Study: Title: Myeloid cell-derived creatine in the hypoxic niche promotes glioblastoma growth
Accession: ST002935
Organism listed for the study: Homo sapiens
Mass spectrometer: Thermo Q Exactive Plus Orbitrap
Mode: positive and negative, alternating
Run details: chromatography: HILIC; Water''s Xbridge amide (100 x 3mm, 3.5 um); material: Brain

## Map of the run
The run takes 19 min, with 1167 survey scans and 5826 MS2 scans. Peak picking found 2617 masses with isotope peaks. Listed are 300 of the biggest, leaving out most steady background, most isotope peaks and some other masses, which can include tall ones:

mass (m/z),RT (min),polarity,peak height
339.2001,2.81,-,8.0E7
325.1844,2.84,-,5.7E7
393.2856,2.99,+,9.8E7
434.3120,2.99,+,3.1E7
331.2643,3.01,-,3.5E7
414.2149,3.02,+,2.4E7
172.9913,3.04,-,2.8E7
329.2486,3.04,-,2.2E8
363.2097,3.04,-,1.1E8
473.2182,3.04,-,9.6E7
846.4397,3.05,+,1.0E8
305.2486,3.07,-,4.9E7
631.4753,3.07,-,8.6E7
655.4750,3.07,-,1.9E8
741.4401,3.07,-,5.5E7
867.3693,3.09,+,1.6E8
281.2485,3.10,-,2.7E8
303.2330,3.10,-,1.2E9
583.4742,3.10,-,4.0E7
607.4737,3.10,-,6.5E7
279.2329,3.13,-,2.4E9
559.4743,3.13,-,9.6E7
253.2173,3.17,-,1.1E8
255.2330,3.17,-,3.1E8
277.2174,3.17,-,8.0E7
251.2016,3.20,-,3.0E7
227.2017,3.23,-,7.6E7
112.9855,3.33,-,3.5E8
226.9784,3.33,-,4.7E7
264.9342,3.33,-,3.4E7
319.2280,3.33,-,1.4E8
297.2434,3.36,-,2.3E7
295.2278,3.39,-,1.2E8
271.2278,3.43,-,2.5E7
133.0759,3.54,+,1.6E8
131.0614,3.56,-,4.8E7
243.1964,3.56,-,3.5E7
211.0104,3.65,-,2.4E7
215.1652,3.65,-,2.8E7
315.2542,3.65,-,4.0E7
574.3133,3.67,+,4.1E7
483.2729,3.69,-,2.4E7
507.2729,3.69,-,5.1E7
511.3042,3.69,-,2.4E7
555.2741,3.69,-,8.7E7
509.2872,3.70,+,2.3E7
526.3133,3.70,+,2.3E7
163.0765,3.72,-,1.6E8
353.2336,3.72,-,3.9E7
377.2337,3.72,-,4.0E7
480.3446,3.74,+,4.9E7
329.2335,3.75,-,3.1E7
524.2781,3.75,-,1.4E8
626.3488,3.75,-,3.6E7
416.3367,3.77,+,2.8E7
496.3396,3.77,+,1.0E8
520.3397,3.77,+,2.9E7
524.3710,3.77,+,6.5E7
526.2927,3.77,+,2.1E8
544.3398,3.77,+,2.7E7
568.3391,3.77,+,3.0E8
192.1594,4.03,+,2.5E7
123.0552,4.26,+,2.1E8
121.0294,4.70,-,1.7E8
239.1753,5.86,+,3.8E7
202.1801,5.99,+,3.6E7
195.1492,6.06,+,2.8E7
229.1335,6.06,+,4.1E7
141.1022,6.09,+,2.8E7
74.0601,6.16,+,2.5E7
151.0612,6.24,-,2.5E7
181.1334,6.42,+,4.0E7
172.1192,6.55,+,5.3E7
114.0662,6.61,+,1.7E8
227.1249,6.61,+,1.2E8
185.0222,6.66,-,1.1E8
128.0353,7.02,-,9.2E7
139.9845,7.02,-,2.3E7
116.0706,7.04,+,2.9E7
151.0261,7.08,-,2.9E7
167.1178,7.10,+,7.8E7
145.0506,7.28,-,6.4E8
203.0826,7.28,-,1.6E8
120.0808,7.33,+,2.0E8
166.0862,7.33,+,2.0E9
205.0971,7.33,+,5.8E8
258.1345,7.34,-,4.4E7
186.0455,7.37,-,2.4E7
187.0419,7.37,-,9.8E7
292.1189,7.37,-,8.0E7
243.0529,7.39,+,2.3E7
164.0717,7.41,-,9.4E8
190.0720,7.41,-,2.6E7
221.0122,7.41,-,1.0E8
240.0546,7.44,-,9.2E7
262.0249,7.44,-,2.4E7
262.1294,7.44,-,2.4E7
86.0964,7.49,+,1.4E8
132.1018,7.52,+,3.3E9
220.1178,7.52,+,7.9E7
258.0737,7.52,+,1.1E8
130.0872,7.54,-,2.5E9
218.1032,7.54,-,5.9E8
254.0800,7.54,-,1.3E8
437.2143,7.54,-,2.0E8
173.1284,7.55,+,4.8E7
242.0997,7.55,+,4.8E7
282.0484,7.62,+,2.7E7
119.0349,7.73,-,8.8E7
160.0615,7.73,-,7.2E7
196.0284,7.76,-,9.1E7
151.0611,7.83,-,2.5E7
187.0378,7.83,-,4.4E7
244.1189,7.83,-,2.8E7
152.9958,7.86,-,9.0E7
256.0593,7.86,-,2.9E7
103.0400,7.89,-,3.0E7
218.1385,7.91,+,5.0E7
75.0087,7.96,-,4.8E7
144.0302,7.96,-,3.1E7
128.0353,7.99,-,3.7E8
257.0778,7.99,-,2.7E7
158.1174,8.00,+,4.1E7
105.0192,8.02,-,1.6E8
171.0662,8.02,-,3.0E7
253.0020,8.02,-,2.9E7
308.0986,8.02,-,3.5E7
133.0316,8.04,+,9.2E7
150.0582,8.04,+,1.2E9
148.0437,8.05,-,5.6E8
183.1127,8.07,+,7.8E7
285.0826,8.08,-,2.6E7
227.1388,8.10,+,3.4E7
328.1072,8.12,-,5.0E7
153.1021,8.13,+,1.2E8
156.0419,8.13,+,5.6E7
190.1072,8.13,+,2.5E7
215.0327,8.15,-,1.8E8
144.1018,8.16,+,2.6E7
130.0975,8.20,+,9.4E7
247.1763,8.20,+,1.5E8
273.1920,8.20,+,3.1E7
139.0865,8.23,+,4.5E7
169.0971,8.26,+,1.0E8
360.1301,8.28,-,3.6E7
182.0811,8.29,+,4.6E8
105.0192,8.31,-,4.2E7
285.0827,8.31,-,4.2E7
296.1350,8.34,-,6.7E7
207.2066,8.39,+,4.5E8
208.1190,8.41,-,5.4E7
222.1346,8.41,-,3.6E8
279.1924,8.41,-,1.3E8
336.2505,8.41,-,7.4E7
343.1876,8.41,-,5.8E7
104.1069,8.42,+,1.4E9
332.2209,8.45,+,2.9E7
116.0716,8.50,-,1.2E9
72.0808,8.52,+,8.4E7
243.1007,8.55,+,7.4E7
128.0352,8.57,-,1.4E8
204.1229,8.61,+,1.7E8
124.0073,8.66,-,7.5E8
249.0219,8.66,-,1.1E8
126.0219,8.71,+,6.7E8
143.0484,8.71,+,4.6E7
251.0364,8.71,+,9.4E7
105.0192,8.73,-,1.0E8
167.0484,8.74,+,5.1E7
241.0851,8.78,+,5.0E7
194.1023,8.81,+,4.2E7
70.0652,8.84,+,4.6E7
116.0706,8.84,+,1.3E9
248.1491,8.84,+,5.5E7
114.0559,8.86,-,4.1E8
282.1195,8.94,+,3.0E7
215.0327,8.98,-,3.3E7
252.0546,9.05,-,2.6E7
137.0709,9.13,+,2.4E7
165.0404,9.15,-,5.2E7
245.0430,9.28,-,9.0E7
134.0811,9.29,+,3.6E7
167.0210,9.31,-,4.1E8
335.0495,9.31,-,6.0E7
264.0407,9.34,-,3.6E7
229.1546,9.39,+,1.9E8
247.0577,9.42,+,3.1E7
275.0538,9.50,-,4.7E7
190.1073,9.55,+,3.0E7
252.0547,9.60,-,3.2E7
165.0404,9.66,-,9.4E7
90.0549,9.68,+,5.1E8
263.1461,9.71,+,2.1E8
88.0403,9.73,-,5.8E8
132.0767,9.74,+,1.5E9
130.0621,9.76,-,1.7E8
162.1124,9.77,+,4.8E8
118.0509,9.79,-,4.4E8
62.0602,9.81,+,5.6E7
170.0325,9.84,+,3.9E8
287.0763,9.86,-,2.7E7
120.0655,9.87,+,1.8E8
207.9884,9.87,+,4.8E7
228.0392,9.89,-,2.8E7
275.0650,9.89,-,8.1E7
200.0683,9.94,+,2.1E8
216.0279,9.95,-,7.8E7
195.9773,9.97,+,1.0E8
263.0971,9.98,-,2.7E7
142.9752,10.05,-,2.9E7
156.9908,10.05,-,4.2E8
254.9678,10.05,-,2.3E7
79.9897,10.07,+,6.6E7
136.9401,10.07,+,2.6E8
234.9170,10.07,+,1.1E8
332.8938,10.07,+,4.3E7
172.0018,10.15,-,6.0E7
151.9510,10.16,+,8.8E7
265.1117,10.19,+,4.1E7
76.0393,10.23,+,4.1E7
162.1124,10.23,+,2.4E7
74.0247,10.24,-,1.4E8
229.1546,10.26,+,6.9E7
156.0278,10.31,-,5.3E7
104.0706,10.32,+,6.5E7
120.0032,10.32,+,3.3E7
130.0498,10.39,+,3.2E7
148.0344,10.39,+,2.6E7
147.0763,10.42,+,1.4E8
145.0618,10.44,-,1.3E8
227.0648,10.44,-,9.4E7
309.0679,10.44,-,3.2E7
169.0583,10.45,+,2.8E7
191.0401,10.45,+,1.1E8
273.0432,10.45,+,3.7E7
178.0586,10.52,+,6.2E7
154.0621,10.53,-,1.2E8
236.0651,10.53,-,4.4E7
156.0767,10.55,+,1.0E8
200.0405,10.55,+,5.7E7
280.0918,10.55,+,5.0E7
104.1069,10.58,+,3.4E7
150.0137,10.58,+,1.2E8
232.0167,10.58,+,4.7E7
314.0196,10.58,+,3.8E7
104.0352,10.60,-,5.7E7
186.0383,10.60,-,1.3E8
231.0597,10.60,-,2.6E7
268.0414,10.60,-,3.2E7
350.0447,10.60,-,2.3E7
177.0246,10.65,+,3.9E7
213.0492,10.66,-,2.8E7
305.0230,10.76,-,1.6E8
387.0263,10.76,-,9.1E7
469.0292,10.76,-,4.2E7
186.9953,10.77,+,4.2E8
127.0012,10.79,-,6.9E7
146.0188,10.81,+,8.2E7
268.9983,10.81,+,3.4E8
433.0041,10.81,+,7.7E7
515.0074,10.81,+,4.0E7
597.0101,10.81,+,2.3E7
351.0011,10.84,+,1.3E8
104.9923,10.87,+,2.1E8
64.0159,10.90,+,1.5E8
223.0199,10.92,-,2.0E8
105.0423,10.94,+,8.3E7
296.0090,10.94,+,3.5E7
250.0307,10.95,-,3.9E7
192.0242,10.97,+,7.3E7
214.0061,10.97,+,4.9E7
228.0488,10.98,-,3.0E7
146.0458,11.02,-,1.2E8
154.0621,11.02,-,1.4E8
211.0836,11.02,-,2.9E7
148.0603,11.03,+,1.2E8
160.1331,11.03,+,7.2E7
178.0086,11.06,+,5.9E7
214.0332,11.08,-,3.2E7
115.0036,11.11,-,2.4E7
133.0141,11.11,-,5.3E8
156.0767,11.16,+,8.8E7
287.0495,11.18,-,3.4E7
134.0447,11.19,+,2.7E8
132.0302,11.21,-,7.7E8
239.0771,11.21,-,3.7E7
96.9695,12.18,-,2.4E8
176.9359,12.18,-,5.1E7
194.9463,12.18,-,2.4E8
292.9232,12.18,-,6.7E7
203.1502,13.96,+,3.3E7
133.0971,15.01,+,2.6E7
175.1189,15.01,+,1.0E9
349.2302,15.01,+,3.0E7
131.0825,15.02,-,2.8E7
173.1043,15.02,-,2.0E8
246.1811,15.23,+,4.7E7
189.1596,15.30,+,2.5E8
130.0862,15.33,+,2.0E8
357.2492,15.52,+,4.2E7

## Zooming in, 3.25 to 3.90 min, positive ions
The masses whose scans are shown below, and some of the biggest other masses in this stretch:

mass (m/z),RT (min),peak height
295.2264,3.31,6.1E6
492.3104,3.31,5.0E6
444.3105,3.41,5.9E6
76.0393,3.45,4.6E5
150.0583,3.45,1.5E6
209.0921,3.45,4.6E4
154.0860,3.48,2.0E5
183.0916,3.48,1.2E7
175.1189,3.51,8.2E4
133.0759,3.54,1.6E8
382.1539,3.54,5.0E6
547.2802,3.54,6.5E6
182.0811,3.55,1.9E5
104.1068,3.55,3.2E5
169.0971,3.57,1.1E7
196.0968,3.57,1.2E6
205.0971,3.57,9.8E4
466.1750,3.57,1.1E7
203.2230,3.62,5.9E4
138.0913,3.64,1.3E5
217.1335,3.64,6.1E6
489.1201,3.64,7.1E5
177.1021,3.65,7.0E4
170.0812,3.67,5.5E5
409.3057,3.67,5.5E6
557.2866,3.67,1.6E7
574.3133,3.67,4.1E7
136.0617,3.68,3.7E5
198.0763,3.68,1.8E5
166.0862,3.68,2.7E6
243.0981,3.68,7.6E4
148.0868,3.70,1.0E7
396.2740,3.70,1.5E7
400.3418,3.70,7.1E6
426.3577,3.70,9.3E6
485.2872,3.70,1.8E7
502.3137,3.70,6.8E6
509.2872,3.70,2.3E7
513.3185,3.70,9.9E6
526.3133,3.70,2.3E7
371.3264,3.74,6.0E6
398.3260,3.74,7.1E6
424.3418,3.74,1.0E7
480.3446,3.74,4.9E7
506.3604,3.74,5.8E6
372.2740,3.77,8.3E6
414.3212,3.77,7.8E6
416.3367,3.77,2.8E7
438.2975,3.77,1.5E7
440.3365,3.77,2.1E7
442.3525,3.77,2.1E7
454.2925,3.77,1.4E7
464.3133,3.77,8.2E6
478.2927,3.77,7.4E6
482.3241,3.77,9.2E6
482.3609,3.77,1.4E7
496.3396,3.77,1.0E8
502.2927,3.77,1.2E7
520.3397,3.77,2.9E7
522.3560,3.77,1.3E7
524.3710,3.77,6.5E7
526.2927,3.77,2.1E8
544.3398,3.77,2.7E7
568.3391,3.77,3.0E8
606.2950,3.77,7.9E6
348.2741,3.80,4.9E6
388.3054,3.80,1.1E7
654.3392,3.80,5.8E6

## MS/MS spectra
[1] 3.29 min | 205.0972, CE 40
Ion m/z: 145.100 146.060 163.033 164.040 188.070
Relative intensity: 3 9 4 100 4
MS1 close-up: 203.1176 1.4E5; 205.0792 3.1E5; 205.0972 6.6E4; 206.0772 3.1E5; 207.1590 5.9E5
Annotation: Tentative composition C11H13N2O2+. The call may need more than this one scan. Much of the strong signal is not assigned to this ion. The spectrum may be mixed.

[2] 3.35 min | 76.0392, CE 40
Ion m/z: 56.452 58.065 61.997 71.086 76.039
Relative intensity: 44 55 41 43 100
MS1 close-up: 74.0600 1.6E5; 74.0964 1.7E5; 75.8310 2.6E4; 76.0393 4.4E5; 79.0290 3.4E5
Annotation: Tentative composition C2H6NO2+. Much of the strong signal is not assigned to this ion.

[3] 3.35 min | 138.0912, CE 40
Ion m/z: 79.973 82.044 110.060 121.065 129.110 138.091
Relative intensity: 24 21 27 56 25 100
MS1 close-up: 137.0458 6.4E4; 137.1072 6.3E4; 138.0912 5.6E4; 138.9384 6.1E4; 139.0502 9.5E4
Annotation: Ion C8H12NO+, likely [M+H]+ of C8H11NO; structure open. Estimated probability 0.86.
Annotated peaks:
- 138.091: precursor
- 121.065: C8H9O+
- 110.060: C6H8NO+
Ranked candidates for C8H11NO [M+H]+:
- 5-amino-5-methylcyclohepta-1,3,6-trien-1-ol, CC1(N)C=CC=C(O)C=C1, p=0.14
- 5-(1-aminoethyl)cyclohexa-2,4-dien-1-one, CC(N)C1=CC=CC(=O)C1, p=0.03
- not listed, p=0.83

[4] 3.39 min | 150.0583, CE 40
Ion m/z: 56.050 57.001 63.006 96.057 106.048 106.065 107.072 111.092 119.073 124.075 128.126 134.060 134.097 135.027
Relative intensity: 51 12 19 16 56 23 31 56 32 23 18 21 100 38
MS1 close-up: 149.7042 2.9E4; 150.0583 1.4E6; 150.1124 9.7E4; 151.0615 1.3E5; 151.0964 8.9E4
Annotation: Composition C5H12NO2S+; not identified further. A better scan would help confirm this. Much of the strong signal is not assigned to this ion.

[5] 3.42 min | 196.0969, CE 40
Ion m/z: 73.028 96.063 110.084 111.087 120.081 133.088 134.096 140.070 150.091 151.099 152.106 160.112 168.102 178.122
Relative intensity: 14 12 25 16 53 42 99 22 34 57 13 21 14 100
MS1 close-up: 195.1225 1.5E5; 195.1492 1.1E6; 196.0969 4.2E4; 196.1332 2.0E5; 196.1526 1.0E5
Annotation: Ion C10H14NO3+, likely [M+H]+ of C10H13NO3; structure open. Estimated probability 0.85. The spectrum may be mixed.
Annotated peaks:
- 168.102: C9H14NO2+
- 152.106: C9H14NO+
- 151.099: C9H13NO+•
- 150.091: C9H12NO+
- 140.070: C7H10NO2+
- 134.096: C9H12N+
- 133.088: C9H11N+•
- 120.081: C8H10N+
- 73.028: C3H5O2+

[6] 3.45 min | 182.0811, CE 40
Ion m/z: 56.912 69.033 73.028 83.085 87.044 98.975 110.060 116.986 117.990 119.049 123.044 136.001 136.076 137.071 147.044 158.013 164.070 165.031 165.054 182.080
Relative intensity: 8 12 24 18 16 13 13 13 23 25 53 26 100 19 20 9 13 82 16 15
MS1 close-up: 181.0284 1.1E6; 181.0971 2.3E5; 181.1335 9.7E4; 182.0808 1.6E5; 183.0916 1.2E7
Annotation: Ion C9H12NO3+, likely [M+H]+ of C9H11NO3; structure open. Estimated probability 0.92.
Annotated peaks:
- 182.080: precursor
- 165.054: C9H9O3+
- 164.070: C9H10NO2+
- 147.044: C9H7O2+
- 136.076: C8H10NO+
- 123.044: C7H7O2+
- 119.049: C8H7O+
- 110.060: C6H8NO+
- 87.044: C4H7O2+
- 83.085: C6H11+
- 73.028: C3H5O2+
- 69.033: C4H5O+
Ranked candidates for C9H11NO3 [M+H]+:
- Tyrosine, NC(Cc1ccc(O)cc1)C(=O)O, p=0.29
- o-Tyrosine, NC(Cc1ccccc1O)C(=O)O, p=0.07
- 2-[(2-hydroxyphenyl)methylamino]acetic acid, O=C(O)CNCc1ccccc1O, p=0.05
- not listed, p=0.59

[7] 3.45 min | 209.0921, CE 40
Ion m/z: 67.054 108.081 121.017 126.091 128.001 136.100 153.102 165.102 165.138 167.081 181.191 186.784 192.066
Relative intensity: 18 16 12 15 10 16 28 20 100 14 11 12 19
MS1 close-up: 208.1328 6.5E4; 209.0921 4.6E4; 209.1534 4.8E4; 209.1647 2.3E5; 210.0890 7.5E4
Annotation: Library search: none. No formula scored well. By mass alone: 167.081 C8H11N2O2+, 165.102 C9H13N2O+, 153.102 C8H13N2O+, 126.091 C7H12NO+, 108.081 C7H10N+, 67.054 C5H7+. The spectrum may be mixed.

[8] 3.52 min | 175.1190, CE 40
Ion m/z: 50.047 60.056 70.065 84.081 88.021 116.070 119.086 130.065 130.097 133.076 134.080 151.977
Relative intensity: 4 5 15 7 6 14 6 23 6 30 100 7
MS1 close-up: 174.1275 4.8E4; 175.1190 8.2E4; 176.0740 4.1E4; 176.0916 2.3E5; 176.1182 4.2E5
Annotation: Tentative composition C6H15N4O2+. Estimated probability 0.76.
Annotated peaks:
- 130.097: C5H12N3O+
- 116.070: C5H10NO2+
- 84.081: C5H10N+
- 70.065: C4H8N+
Ranked candidates for C6H14N4O2 [M+H]+:
- Arginine, NC(N)=NCCCC(N)C(=O)O, p=0.29
- not listed, p=0.71

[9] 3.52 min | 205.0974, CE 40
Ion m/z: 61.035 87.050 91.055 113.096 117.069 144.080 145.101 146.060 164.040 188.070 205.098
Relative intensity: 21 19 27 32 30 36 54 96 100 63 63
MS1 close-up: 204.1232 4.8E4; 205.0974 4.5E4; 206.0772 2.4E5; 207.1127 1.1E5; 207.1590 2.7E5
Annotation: Ion C11H13N2O2+, likely [M+H]+ of C11H12N2O2; structure open. Estimated probability 0.74.
Annotated peaks:
- 205.098: precursor
- 188.070: C11H10NO2+
- 146.060: C9H8NO+
- 144.080: C10H10N+
- 117.069: C9H9+
- 91.055: C7H7+
Ranked candidates for C11H12N2O2 [M+H]+:
- Tryptophan, NC(Cc1c[nH]c2ccccc12)C(=O)O, p=0.35
- not listed, p=0.65

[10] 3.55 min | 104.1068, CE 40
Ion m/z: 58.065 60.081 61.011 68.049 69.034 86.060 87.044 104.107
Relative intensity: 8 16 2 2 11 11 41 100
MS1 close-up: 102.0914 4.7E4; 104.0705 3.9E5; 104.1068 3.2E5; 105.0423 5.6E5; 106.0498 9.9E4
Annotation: Composition C5H14NO+; not identified further. The spectrum may be mixed.

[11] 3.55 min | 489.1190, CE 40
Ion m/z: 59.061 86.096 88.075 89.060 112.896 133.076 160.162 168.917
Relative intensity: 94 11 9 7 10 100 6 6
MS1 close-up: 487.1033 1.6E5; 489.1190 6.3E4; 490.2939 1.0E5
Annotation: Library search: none. Ranked ion formulas (unconfirmed): C15H25N2O16+ 0.23. By mass alone: 133.076 C8H9N2+, 89.060 C4H9O2+, 88.075 C4H10NO+, 86.096 C5H12N+, 59.061 C2H7N2+.

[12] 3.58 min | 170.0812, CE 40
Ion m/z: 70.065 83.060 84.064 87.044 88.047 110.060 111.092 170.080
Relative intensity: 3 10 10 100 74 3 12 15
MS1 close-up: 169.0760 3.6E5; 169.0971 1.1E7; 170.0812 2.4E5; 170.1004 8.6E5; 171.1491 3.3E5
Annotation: Tentative composition C8H12NO3+. Estimated probability 0.79. The spectrum may be mixed.
Annotated peaks:
- 170.080: precursor
- 87.044: C4H7O2+

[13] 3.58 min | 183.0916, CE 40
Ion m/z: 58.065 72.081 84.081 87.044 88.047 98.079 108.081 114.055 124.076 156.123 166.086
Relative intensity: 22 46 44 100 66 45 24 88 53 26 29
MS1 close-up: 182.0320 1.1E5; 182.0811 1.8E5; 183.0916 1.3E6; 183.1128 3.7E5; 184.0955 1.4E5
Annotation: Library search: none. No formula scored well. By mass alone: 58.065 C3H8N+.

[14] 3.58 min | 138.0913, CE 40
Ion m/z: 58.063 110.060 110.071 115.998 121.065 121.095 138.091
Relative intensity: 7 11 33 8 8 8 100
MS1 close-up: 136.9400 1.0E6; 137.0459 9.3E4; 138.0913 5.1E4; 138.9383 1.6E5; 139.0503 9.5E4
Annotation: Ion C8H12NO+, likely [M+H]+ of C8H11NO; structure open.

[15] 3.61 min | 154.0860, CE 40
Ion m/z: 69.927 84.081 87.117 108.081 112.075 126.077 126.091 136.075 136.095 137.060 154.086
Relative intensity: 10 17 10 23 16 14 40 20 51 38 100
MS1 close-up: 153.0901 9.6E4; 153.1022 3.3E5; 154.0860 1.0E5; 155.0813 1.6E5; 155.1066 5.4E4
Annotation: Ion C8H12NO2+, likely [M+H]+ of C8H11NO2; structure open. Estimated probability 0.74.
Annotated peaks:
- 154.086: precursor
- 137.060: C8H9O2+
- 136.075: C8H10NO+
- 126.091: C7H12NO+
- 112.075: C6H10NO+
- 108.081: C7H10N+
- 84.081: C5H10N+

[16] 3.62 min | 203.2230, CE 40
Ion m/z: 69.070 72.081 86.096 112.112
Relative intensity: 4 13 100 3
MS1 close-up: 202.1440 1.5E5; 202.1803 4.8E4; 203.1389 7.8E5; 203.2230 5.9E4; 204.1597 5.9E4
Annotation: Ion C10H27N4+, likely [M+H]+ of C10H26N4; structure open. Estimated probability 0.98.
Annotated peaks:
- 86.096: C5H12N+
- 72.081: C4H10N+
Ranked candidates for C10H26N4 [M+H]+:
- Spermine, NCCCNCCCCNCCCN, p=0.17
- not listed, p=0.83

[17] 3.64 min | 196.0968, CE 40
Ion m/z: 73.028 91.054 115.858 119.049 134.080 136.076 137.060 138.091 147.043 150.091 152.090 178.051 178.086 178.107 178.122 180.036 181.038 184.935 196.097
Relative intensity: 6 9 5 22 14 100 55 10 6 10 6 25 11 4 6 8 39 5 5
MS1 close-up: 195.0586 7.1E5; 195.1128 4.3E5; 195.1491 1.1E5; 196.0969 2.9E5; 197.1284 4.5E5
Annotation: [M+H]+ of C10H13NO3; a weak lead is Tyrosine methyl ester, COC(=O)C(N)Cc1ccc(O)cc1 or something close to it. The call may need more than this one scan. Estimated probability 0.52.
Annotated peaks:
- 196.097: precursor
- 178.086: C10H12NO2+
- 150.091: C9H12NO+
- 147.043: C9H7O2+
- 138.091: C8H12NO+
- 137.060: C8H9O2+
- 136.076: C8H10NO+
- 119.049: C8H7O+
- 91.054: C7H7+
- 73.028: C3H5O2+
Ranked candidates for C10H13NO3 [M+H]+:
- Tyrosine methyl ester, COC(=O)C(N)Cc1ccc(O)cc1, p=0.41
- not listed, p=0.59

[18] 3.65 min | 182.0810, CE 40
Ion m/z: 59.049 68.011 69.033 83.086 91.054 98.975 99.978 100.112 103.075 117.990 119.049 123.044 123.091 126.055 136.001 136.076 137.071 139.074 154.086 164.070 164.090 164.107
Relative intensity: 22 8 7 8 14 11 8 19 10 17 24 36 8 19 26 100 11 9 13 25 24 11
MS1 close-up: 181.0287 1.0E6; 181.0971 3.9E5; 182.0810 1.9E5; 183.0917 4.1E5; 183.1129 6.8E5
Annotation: Ion C9H12NO3+, likely [M+H]+ of C9H11NO3; structure open. Estimated probability 0.77. The spectrum may be mixed.
Annotated peaks:
- 164.070: C9H10NO2+
- 154.086: C8H12NO2+
- 139.074: C8H11O2+
- 136.076: C8H10NO+
- 126.055: C6H8NO2+
- 123.044: C7H7O2+
- 119.049: C8H7O+
- 91.054: C7H7+
- 83.086: C6H11+
- 69.033: C4H5O+
- 59.049: C3H7O+

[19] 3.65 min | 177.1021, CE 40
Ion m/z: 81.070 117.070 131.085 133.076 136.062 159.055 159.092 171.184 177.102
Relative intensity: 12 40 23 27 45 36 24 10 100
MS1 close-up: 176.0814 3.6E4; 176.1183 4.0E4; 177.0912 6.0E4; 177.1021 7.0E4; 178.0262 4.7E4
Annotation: Tentative composition C10H13N2O+.

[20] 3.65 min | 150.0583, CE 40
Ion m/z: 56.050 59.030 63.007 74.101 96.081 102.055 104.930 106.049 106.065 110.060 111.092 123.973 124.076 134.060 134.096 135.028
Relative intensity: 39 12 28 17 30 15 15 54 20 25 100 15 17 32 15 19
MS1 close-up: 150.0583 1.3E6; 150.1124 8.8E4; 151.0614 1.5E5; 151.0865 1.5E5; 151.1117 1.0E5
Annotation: Composition C5H12NO2S+; not identified further. Much of the strong signal is not assigned to this ion.

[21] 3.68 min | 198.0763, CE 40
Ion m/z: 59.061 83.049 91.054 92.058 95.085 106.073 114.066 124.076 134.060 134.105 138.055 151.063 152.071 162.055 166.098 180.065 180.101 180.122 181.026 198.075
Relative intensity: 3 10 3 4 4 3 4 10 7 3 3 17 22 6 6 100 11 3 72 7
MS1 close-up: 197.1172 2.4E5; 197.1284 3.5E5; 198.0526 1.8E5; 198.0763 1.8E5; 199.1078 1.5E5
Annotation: Composition C9H12NO4+; not identified further. Estimated probability 0.98.
Annotated peaks:
- 198.075: precursor
- 180.065: C9H10NO3+
- 162.055: C9H8NO2+
- 152.071: C8H10NO2+
- 151.063: C8H9NO2+•
- 134.060: C8H8NO+
- 124.076: C7H10NO+
- 83.049: C5H7O+

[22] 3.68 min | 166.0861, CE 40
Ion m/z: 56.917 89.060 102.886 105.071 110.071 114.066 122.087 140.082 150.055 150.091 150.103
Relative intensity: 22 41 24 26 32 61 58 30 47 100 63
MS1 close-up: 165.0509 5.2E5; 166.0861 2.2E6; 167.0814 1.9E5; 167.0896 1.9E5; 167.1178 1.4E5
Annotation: Ion C9H12NO2+, likely [M+H]+ of C9H11NO2; structure open.

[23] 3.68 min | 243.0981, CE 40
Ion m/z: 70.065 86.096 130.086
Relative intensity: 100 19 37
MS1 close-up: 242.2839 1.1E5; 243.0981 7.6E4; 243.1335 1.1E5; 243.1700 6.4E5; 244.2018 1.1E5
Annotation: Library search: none. Ranked ion formulas (unconfirmed): C10H15N2O5+ 0.11. By mass alone: 130.086 C6H12NO2+, 86.096 C5H12N+, 70.065 C4H8N+. Often a marker: 86.096 (leucine or isoleucine immonium), 70.065 (proline immonium); isomers are possible. The spectrum may be mixed.

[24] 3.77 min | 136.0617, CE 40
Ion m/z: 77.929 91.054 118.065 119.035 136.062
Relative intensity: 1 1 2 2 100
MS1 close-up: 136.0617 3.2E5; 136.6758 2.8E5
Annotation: Composition C5H6N5+; not identified further.

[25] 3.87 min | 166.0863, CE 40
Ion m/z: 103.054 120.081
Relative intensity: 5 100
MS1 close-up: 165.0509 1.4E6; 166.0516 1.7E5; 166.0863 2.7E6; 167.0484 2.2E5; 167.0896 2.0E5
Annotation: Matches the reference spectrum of Phenylalanine. Formula C9H11NO2, ion [M+H]+, structure NC(Cc1ccccc1)C(=O)O.
Annotated peaks:
- 120.081: C8H10N+
- 103.054: C8H7+

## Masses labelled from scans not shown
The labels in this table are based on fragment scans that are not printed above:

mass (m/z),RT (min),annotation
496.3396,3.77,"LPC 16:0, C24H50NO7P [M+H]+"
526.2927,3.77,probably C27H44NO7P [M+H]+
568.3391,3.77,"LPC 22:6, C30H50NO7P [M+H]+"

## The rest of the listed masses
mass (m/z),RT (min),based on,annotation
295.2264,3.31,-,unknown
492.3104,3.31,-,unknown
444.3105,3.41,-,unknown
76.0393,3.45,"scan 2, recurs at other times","tentatively C2H6NO2+ (the spectrum may be mixed) (perhaps background, or a peak's tail)"
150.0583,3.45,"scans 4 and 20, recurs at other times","probably C5H12NO2S+ (the spectrum may be mixed) (perhaps background, or a peak's tail)"
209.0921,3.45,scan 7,unknown
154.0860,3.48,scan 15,probably C8H11NO2 [M+H]+
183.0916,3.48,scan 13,unknown
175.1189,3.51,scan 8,tentatively C6H15N4O2+
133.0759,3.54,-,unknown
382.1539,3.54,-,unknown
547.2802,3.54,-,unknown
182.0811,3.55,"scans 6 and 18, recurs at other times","probably C9H11NO3 [M+H]+ (perhaps background, or a peak's tail)"
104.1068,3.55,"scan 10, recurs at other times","probably C5H14NO+ (the spectrum may be mixed) (perhaps background, or a peak's tail)"
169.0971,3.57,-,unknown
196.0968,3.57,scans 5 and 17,"tentatively Tyrosine methyl ester or an isomer, C10H13NO3 [M+H]+"
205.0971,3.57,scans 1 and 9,probably C11H12N2O2 [M+H]+
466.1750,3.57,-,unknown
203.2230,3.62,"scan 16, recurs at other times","probably C10H26N4 [M+H]+ (perhaps background, or a peak's tail)"
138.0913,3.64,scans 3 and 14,probably C8H11NO [M+H]+
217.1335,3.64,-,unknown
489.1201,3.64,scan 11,unknown
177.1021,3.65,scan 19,tentatively C10H13N2O+
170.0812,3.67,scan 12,tentatively C8H12NO3+ (the spectrum may be mixed)
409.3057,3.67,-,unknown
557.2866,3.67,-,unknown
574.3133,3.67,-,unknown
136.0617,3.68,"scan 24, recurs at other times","probably C5H6N5+ (perhaps background, or a peak's tail)"
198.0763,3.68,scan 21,C9H12NO4+
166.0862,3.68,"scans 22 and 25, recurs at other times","putatively Phenylalanine, C9H11NO2 [M+H]+ (perhaps background, or a peak's tail)"
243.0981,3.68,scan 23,unknown
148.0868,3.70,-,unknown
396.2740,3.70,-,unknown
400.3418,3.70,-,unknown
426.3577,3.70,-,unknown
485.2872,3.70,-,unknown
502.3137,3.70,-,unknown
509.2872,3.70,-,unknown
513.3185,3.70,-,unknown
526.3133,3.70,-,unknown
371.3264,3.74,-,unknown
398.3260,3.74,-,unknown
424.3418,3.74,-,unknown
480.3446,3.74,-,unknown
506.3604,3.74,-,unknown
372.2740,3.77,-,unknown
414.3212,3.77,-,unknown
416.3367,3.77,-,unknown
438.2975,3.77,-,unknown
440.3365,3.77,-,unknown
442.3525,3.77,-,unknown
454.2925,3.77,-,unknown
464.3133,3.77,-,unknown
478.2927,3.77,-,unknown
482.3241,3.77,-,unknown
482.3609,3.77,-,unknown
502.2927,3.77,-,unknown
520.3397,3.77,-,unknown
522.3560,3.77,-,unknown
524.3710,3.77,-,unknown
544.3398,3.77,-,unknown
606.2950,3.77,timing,probably [M+K]+ of the molecule that gives 568.3391 (LPC 22:6)
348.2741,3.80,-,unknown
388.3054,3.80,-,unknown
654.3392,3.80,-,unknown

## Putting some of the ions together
- At 3.77 min, 2 masses probably come from one molecule, LPC 22:6 (C30H50NO7P): 568.3391 [M+H]+ and 606.2950 [M+K]+.